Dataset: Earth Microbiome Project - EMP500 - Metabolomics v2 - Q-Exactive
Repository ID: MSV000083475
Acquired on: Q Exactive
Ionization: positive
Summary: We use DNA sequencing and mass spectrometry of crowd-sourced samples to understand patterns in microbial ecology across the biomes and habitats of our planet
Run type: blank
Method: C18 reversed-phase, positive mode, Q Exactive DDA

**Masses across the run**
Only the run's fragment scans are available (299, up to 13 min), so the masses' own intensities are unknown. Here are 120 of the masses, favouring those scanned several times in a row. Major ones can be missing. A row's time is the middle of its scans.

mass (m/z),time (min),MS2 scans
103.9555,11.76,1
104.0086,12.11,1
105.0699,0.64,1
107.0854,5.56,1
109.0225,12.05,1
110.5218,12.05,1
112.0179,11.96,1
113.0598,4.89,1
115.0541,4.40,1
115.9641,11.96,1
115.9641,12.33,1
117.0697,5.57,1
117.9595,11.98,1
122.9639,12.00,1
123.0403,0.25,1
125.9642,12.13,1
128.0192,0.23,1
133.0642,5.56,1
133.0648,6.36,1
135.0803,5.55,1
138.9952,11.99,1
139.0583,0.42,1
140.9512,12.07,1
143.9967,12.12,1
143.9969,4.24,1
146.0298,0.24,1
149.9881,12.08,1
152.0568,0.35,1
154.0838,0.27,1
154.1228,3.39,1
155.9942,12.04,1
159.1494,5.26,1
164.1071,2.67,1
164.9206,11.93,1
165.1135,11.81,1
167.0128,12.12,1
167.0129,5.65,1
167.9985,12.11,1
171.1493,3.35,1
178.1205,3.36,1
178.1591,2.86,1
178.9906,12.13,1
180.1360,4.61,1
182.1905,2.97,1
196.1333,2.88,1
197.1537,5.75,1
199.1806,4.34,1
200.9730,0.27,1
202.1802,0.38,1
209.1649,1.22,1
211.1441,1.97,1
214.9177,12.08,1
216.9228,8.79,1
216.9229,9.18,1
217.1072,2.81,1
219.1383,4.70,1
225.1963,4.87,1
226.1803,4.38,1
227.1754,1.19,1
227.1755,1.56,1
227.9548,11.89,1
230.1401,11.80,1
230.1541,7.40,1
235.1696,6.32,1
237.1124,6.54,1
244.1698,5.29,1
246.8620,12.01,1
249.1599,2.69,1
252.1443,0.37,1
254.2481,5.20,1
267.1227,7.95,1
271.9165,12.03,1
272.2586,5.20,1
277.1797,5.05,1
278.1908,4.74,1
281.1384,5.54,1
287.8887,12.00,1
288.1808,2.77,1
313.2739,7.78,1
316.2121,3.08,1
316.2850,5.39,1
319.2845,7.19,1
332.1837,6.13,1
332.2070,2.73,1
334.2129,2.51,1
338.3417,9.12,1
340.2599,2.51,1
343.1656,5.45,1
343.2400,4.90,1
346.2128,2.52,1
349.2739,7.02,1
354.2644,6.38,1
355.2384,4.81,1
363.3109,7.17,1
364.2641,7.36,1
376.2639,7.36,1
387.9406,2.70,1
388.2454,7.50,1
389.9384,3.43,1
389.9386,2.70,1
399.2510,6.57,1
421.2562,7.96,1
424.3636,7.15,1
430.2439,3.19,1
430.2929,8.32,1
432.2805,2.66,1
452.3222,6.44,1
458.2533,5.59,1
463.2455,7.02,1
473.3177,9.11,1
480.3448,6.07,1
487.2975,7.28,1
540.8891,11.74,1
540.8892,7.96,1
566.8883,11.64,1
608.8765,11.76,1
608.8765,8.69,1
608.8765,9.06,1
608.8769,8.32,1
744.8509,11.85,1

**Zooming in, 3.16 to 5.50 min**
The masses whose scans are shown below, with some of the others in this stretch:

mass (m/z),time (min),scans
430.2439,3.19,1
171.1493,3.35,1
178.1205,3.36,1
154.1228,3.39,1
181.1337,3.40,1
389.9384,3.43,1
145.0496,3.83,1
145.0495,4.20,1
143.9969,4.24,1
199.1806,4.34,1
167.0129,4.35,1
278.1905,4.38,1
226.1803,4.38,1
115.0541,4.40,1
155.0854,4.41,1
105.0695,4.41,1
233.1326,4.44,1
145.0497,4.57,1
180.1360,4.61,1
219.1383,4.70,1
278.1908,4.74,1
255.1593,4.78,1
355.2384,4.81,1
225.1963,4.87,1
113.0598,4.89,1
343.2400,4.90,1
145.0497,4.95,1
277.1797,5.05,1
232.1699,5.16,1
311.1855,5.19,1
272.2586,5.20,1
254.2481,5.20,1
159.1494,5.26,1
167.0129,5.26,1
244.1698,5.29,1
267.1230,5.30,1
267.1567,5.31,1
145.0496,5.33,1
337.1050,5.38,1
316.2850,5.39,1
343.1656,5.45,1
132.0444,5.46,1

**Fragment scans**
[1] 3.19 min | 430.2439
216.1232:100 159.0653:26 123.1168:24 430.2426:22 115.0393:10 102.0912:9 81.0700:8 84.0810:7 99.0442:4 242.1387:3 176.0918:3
Likely COC(=O)CCC(=O)OCCN1C(C)(C)CC(OC(=O)CCC(=O)OC)CC1(C)C (C21H35NO8, [M+H]+). (p = 0.78). Class: Carboxylic acids and derivatives.
Chance of each structure for C21H35NO8 [M+H]+:
  COC(=O)CCC(=O)OCCN1C(C)(C)CC(OC(=O)CCC(=O)OC)CC1(C)C 78%
  something else 22%
Assigned peaks:
  81.0700 C6H9+
  84.0810 C5H10N+ tetrahydropyridinium (piperidine type)
  99.0442 C5H7O2+
  102.0912 C5H12NO+
  115.0393 C5H7O3+ (piece *C(=O)CCC(=O)OC)
  123.1168 C9H15+
  159.0653 C7H11O4+ (piece *CCOC(=O)CCC(=O)OC)
  216.1232 C10H18NO4+
  430.2426 C21H36NO8+ (precursor)

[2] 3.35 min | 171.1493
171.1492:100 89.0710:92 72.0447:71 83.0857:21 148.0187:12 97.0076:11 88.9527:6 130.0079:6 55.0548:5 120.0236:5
[M+H]+ of C9H18N2O; best candidate, uncertain: 3-Cyclohexyl-1,1-dimethylurea, CN(C)C(=O)NC1CCCCC1. (p = 0.50).
Chance of each structure for C9H18N2O [M+H]+:
  3-Cyclohexyl-1,1-dimethylurea, CN(C)C(=O)NC1CCCCC1 50%
  something else 50%
Assigned peaks:
  55.0548 C4H7+ (C5H12N2O lost)
  72.0447 C3H6NO+ (C6H13N lost)
  83.0857 C6H11+ (C3H8N2O lost)
  89.0710 C3H9N2O+ (C6H10 lost)
  171.1492 C9H19N2O+ (precursor)

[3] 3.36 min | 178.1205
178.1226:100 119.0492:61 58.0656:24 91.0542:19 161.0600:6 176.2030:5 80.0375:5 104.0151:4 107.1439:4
Likely formula C11H15NO ([M+H]+, ion C11H16NO+). (p = 0.78).
Assigned peaks:
  58.0656 C3H8N+ (C8H8O lost)
  91.0542 C7H7+ (C4H9NO lost)
  119.0492 C8H7O+ (C3H9N lost)
  178.1226 C11H16NO+ (precursor)

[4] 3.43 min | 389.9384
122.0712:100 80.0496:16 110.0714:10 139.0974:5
Fragments with one fitting formula: 122.0712 C6H8N3+, 110.0714 C5H8N3+, 80.0496 C5H6N+. Ranked ion formulas (unconfirmed): C11H9BrN3O6S+, score 0.09.

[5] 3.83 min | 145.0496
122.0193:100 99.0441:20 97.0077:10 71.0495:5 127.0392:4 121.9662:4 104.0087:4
Composition C6H9O4+; not identified further. Much of the strong signal is not assigned to this ion.

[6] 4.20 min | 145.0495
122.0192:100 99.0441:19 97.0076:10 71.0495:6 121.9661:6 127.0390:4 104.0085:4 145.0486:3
Composition C6H9O4+; not identified further. Much of the strong signal is not assigned to this ion.

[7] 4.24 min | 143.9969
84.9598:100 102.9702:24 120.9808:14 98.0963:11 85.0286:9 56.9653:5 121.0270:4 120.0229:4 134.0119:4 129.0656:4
Reads as inorganic or metal-containing ion. (p = 0.80)

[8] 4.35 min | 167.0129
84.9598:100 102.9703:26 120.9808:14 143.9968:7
Reads as inorganic or metal-containing ion. (p = 0.80)

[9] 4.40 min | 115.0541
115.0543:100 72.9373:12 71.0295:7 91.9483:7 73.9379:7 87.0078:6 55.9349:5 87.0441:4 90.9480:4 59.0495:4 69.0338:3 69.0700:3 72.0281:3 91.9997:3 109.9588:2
Reads as inorganic or metal-containing ion. A better scan would help confirm this. (p = 0.78)

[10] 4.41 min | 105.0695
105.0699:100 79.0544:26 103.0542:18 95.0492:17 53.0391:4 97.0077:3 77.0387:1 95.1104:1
Composition C8H9+; not identified further.

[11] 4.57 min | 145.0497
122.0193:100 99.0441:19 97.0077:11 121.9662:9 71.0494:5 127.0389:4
Composition C6H9O4+; not identified further. Much of the strong signal is not assigned to this ion.

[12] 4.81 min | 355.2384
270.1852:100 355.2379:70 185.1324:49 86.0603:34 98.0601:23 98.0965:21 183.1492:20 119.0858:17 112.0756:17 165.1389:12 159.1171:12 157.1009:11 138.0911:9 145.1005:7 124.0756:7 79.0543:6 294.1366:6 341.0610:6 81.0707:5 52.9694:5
Tentative composition C22H31N2O2+. (p = 0.82).
Assigned peaks:
  79.0543 C6H7+
  81.0707 C6H9+
  86.0603 C4H8NO+
  98.0601 C5H8NO+
  98.0965 C6H12N+
  112.0756 C6H10NO+
  119.0858 C9H11+
  124.0756 C7H10NO+
  138.0911 C8H12NO+
  145.1005 C11H13+
  157.1009 C12H13+ (C10H18N2O2 lost)
  159.1171 C12H15+ (C10H16N2O2 lost)
  165.1389 C10H17N2+ (C12H14O2 lost)
  183.1492 C10H19N2O+ (C12H12O lost)
  185.1324 C14H17+ (C8H14N2O2 lost)
  270.1852 C18H24NO+ (C4H7NO lost)
  355.2379 C22H31N2O2+ (precursor)

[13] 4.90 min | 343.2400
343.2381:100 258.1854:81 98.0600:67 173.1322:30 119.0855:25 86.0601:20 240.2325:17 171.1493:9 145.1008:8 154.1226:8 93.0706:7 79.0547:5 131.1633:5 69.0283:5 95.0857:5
Fragments with one fitting formula: 173.1322 C13H17+, 171.1493 C9H19N2O+, 154.1226 C9H16NO+, 145.1008 C11H13+, 119.0855 C9H11+, 98.0600 C5H8NO+, 95.0857 C7H11+, 93.0706 C7H9+, 86.0601 C4H8NO+, 79.0547 C6H7+.

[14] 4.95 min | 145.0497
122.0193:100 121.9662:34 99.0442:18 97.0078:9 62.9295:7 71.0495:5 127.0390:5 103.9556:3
Composition C6H9O4+; not identified further. Much of the strong signal is not assigned to this ion.

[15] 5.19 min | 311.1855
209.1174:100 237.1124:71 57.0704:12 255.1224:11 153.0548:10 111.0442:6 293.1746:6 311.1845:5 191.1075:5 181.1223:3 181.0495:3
Likely formula C17H26O5 ([M+H]+, ion C17H27O5+). (p = 0.83).
Assigned peaks:
  57.0704 C4H9+
  111.0442 C6H7O2+
  153.0548 C8H9O3+ (C9H18O2 lost)
  191.1075 C12H15O2+ (C5H12O3 lost)
  209.1174 C12H17O3+ (C5H10O2 lost)
  237.1124 C13H17O4+ (C4H10O lost)
  255.1224 C13H19O5+ (C4H8 lost)
  293.1746 C17H25O4+ (H2O lost)
  311.1845 C17H27O5+ (precursor)

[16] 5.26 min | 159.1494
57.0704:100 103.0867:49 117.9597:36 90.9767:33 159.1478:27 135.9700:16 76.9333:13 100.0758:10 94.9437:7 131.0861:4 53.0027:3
Likely N-Nitrosodibutylamine (NDBA), CCCCN(CCCC)N=O (C8H18N2O, [M+H]+). (p = 0.72).
Chance of each structure for C8H18N2O [M+H]+:
  N-Nitrosodibutylamine (NDBA), CCCCN(CCCC)N=O 72%
  N,N-bis(2-methylpropyl)nitrous amide, CC(C)CN(CC(C)C)N=O 9%
  something else 19%
Assigned peaks:
  57.0704 C4H9+ (piece *CCCC)
  100.0758 C5H10NO+ (C3H9N lost)
  103.0867 C4H11N2O+ (piece *N(CCCC)N=O)
  159.1478 C8H19N2O+ (precursor)

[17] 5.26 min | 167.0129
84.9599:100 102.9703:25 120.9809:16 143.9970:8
Reads as inorganic or metal-containing ion. (p = 0.80)

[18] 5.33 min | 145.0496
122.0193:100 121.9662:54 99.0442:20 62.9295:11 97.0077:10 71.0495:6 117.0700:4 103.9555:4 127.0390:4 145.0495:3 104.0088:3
Composition C6H9O4+; not identified further. Much of the strong signal is not assigned to this ion.

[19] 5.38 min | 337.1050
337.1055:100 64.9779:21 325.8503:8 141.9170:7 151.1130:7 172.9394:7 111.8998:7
Tentative composition C18H18NaO5+. A better scan would help confirm this.

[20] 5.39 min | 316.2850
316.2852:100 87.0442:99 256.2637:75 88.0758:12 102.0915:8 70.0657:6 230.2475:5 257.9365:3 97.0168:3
[M+H]+ of C18H37NO3; a weak lead is 2-[dodecyl(2-hydroxyethyl)amino]ethyl acetate, CCCCCCCCCCCCN(CCO)CCOC(C)=O or something close to it. (p = 0.51).
Chance of each structure for C18H37NO3 [M+H]+:
  2-[dodecyl(2-hydroxyethyl)amino]ethyl acetate, CCCCCCCCCCCCN(CCO)CCOC(C)=O 35%
  something else 65%
Assigned peaks:
  70.0657 C4H8N+
  87.0442 C4H7O2+
  88.0758 C4H10NO+
  102.0915 C5H12NO+
  230.2475 C14H32NO+ (C4H6O2 lost)
  256.2637 C16H34NO+ (C2H4O2 lost)
  316.2852 C18H38NO3+ (precursor)

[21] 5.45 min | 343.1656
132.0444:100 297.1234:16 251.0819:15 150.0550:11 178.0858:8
[M+H]+ of C19H22N2O4; a weak lead is CCOC(=O)Nc1ccccc1Cc1ccccc1NC(=O)OCC or something close to it. (p = 0.52). Class: Benzene and substituted derivatives.
Chance of each structure for C19H22N2O4 [M+H]+:
  CCOC(=O)Nc1ccccc1Cc1ccccc1NC(=O)OCC 32%
  CCOC(=O)Nc1ccc(Cc2ccc(NC(=O)OCC)cc2)cc1 26%
  CCOC(=O)Nc1ccc(Cc2ccccc2NC(=O)OCC)cc1 6%
  something else 36%
Assigned peaks:
  132.0444 C8H6NO+
  150.0550 C8H8NO2+ (C11H15NO2 lost)
  178.0858 C10H12NO2+ (C9H11NO2 lost)
  297.1234 C17H17N2O3+ (C2H6O lost)

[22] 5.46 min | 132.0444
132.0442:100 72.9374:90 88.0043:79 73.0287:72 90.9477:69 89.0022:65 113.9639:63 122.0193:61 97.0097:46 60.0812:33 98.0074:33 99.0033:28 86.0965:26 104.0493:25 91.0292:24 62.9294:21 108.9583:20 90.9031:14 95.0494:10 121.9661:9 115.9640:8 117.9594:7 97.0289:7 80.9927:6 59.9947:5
Tentative composition C8H6NO+. This spectrum alone may not be enough to confirm it. Much of the strong signal is not assigned to this ion.

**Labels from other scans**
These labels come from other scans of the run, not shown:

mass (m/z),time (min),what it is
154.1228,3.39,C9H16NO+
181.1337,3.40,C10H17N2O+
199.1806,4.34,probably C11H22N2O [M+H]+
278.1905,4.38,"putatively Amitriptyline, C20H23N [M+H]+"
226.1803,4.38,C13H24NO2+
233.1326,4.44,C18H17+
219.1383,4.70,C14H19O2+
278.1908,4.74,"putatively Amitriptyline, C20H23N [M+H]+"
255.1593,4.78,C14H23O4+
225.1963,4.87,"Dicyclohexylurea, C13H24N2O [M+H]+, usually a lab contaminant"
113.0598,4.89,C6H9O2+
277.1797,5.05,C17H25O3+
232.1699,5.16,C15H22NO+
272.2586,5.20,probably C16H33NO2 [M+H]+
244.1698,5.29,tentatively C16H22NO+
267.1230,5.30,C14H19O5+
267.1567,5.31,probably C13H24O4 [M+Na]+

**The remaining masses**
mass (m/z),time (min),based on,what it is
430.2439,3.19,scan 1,"likely COC(=O)CCC(=O)OCCN1C(C)(C)CC(OC(=O)CCC(=O)OC)CC1(C)C, C21H35NO8 [M+H]+, usually a lab contaminant"
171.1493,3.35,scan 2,"tentatively 3-Cyclohexyl-1,1-dimethylurea, C9H18N2O [M+H]+"
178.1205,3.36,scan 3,probably C11H15NO [M+H]+
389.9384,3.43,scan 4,unknown
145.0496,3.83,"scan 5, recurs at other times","probably C6H9O4+ (the spectrum may be mixed) (perhaps background, or a peak's tail)"
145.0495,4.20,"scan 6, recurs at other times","probably C6H9O4+ (the spectrum may be mixed) (perhaps background, or a peak's tail)"
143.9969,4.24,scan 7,probably an inorganic or metal-containing ion
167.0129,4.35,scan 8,probably an inorganic or metal-containing ion
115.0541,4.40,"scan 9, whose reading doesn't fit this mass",unknown
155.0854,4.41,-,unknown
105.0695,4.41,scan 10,probably C8H9+
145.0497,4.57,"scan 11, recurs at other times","probably C6H9O4+ (the spectrum may be mixed) (perhaps background, or a peak's tail)"
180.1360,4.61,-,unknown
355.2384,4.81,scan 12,tentatively C22H31N2O2+
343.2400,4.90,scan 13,unknown
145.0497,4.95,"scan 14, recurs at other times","probably C6H9O4+ (the spectrum may be mixed) (perhaps background, or a peak's tail)"
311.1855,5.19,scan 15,probably C17H26O5 [M+H]+
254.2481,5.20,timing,probably [M+H-H2O]+ of the molecule that gives 272.2586 (C16H33NO2)
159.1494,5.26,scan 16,"likely N-Nitrosodibutylamine (NDBA), C8H18N2O [M+H]+"
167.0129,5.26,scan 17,probably an inorganic or metal-containing ion
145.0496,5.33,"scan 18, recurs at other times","probably C6H9O4+ (the spectrum may be mixed) (perhaps background, or a peak's tail)"
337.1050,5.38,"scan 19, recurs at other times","tentatively C18H18NaO5+ (perhaps background, or a peak's tail)"
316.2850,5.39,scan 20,"tentatively 2-[dodecyl(2-hydroxyethyl)amino]ethyl acetate or an isomer, C18H37NO3 [M+H]+, usually a lab contaminant"
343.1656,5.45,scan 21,"tentatively CCOC(=O)Nc1ccccc1Cc1ccccc1NC(=O)OCC or an isomer, C19H22N2O4 [M+H]+, usually a lab contaminant"
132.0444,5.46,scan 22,tentatively C8H6NO+ (the spectrum may be mixed)

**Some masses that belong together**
- At 5.20 min, 2 masses probably come from one molecule, C16H33NO2: 272.2586 [M+H]+ and 254.2481 [M+H-H2O]+.